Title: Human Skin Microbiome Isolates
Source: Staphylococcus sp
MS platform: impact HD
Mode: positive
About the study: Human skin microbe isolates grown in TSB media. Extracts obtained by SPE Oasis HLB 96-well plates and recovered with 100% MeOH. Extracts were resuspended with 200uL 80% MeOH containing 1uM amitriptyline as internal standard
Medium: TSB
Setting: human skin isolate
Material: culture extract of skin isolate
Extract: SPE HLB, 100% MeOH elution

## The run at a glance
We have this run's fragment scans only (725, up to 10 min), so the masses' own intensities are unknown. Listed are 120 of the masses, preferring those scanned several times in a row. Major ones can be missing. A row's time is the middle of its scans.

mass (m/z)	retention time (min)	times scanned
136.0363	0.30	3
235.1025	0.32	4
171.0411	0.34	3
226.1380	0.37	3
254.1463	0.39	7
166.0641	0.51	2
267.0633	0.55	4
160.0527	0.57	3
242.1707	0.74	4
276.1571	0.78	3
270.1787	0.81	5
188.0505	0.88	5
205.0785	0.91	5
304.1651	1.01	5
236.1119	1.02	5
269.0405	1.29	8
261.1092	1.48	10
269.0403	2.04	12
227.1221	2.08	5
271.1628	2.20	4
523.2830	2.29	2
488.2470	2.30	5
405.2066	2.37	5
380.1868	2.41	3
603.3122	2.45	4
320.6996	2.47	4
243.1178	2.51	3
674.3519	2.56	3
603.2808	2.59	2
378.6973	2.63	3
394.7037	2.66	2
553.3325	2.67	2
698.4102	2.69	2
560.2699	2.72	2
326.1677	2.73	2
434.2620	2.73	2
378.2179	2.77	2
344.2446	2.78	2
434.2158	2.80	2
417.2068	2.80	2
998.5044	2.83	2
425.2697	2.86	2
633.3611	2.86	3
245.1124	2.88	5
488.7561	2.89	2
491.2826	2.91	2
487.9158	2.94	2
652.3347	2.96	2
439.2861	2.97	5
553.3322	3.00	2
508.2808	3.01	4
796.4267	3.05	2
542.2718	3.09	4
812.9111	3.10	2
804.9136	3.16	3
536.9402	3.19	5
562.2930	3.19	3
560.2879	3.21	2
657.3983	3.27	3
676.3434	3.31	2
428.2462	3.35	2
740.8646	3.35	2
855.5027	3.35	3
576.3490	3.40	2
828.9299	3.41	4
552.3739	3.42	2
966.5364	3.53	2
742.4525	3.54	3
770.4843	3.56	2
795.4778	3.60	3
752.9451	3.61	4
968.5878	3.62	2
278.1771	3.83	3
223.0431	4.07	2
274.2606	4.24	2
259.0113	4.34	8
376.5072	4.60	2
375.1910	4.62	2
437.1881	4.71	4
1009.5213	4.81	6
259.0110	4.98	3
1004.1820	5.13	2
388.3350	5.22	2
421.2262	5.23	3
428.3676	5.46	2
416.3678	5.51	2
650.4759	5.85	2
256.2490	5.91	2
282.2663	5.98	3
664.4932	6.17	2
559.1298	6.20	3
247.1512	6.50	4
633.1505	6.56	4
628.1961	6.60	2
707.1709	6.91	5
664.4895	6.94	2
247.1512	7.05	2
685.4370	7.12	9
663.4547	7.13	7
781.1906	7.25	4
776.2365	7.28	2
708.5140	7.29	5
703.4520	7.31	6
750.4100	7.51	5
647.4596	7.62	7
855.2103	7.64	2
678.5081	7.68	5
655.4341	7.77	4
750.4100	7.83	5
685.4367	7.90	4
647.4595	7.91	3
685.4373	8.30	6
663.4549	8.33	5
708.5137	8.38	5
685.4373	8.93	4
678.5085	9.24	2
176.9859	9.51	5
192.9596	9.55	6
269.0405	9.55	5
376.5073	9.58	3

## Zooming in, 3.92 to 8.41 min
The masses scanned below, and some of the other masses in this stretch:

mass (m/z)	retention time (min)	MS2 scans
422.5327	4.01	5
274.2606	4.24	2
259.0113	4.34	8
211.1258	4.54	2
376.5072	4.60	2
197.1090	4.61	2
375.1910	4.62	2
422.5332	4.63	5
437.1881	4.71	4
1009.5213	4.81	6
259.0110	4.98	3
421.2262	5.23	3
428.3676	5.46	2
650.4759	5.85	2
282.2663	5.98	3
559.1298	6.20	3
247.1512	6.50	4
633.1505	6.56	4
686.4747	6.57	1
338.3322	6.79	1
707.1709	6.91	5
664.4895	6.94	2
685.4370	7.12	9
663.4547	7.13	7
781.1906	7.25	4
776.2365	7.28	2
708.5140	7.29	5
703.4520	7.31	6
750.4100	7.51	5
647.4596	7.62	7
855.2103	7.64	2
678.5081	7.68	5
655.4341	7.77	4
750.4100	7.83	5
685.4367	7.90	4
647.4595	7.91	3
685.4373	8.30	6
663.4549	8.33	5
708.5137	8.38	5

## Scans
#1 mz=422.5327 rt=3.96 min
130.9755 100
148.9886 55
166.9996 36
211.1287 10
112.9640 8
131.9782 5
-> Likely inorganic or metal-containing ion.

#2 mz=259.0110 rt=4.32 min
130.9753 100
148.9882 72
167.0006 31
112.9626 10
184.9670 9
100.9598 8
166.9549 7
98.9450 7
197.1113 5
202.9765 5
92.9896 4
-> Likely inorganic or metal-containing ion. This scan alone may not settle the call.

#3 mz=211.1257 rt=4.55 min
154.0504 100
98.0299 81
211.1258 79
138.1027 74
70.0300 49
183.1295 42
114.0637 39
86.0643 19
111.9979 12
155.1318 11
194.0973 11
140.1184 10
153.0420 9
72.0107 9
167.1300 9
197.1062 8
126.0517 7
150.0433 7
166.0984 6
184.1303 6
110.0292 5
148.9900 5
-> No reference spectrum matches. Formula: undetermined. Mass differences fit CO to 183.1295.

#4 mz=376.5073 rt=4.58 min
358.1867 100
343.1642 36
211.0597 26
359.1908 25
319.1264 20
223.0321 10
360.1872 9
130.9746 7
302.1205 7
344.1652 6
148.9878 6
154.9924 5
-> Likely inorganic or metal-containing ion. This scan alone may not settle the call.

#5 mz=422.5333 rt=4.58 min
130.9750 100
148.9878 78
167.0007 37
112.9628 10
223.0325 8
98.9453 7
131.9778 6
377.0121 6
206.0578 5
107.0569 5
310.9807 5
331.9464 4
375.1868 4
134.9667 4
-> Likely inorganic or metal-containing ion.

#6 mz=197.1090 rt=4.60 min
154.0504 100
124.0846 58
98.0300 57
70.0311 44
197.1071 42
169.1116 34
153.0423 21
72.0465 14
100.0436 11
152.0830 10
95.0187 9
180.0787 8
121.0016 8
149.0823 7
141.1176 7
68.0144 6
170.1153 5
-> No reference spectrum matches. Formula: undetermined.

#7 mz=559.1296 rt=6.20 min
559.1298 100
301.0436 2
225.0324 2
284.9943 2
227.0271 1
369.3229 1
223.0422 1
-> Tentative composition C26H25ClN6NaO3S+. This scan alone may not settle the call.
Chance of each structure for C26H25ClN6O3S [M+Na]+:
  0.08 N#CCCN(C1CCCC1)S(=O)(=O)c1ccc(Nc2ncc3c(n2)-c2ccc(Cl)cc2NC(=O)C3)cc1
  0.03 [C-]#[N+]CCN(C1CCCC1)S(=O)(=O)c1ccc(Nc2ncc3c(n2)-c2ccc(Cl)cc2NC(=O)C3)cc1
  0.89 not listed

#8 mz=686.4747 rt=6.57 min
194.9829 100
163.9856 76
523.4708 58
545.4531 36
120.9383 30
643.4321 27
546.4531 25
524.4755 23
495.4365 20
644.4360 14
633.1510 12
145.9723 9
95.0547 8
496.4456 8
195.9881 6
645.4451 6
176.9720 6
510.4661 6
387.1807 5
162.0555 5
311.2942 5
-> Composition C35H70NNaO8P+; not identified further.

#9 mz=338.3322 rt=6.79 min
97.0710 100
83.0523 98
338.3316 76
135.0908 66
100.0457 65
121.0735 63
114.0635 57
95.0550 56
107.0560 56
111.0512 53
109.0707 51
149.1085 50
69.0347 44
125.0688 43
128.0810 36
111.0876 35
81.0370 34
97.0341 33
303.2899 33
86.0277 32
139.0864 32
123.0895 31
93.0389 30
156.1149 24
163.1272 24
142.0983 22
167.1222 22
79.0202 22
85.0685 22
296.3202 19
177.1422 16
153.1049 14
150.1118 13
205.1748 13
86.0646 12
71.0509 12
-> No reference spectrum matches. Formula: undetermined. Mass differences fit C2H2O to 296.3202.

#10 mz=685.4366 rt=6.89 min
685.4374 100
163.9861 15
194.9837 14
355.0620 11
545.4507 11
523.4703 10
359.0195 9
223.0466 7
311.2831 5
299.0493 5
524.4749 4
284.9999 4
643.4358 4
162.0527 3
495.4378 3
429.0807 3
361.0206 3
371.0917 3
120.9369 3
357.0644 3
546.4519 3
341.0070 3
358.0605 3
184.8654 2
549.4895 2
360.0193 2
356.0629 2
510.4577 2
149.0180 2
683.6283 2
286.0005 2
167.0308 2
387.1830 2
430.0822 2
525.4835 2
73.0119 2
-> Composition C42H63NaO4P+; not identified further. This ion alone may not settle the call.

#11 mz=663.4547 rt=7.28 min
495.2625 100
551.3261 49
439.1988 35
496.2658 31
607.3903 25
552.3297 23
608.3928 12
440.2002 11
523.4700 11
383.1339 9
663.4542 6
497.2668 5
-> Composition C42H64O4P+; not identified further. This scan alone may not settle the call.

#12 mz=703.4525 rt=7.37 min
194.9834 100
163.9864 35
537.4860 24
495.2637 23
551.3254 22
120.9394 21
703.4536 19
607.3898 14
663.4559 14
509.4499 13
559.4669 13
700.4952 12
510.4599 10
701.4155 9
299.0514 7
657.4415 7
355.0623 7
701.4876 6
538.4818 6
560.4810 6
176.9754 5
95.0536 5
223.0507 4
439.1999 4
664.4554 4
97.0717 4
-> Tentative composition C35H69NaO10P+.

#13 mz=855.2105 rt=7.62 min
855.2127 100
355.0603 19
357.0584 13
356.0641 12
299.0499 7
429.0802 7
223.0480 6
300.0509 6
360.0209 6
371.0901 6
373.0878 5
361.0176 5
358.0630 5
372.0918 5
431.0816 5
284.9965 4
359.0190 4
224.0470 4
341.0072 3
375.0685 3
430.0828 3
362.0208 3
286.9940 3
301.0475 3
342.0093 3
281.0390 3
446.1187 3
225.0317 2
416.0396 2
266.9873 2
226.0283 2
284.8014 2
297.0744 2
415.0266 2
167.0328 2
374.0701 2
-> Tentative composition C42H40NaO18+. This scan alone may not settle the call.
Peak formulas, by exact mass:
  224.0470 C14H8O3+•
  301.0475 C17H10NaO4+
  357.0584 C16H14NaO8+
  361.0176 C14H10NaO10+
  375.0685 C16H16NaO9+
  415.0266 C17H12NaO11+
  446.1187 C20H23NaO10+•
  855.2127 C42H40NaO18+ precursor

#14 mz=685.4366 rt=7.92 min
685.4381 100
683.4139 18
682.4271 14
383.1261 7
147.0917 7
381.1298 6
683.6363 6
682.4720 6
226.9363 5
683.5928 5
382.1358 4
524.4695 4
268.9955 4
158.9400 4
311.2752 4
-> Composition C42H63NaO4P+; not identified further. This ion alone may not settle the call.

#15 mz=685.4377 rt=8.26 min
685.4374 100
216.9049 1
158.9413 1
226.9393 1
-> Composition C42H63NaO4P+; not identified further. This ion alone may not settle the call.

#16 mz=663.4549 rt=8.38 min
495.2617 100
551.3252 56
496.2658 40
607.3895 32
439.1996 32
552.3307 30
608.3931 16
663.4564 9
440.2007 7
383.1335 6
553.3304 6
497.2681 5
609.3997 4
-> Composition C42H64O4P+; not identified further. This scan alone may not settle the call.

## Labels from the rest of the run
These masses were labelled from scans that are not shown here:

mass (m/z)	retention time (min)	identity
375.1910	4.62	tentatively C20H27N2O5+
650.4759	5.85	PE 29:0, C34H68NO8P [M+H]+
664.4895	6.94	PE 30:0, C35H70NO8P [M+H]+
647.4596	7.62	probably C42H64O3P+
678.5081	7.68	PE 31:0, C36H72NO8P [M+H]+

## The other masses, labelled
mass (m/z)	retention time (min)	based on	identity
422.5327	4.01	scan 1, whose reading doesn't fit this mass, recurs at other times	unassigned (perhaps background, or a peak's tail)
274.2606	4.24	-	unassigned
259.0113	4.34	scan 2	probably an inorganic or metal-containing ion
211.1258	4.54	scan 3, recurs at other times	unassigned (perhaps background, or a peak's tail)
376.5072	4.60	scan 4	probably an inorganic or metal-containing ion
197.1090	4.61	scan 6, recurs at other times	unassigned (perhaps background, or a peak's tail)
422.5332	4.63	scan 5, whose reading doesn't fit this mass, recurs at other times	unassigned (perhaps background, or a peak's tail)
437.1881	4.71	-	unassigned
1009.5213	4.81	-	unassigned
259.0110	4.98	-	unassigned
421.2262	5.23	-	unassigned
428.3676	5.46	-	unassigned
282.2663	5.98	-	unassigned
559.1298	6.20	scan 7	tentatively C26H25ClN6NaO3S+
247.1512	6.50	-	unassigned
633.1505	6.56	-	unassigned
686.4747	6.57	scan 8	probably C35H70NNaO8P+
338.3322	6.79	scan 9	unassigned
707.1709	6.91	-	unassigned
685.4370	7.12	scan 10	probably C42H63NaO4P+
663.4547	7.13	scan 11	probably C42H64O4P+
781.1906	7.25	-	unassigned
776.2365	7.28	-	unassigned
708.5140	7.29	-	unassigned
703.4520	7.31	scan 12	tentatively C35H69NaO10P+
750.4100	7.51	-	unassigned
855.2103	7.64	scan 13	tentatively C42H40NaO18+
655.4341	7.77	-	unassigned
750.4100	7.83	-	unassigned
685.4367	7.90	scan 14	probably C42H63NaO4P+
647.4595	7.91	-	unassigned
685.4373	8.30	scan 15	probably C42H63NaO4P+
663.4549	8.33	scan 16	probably C42H64O4P+
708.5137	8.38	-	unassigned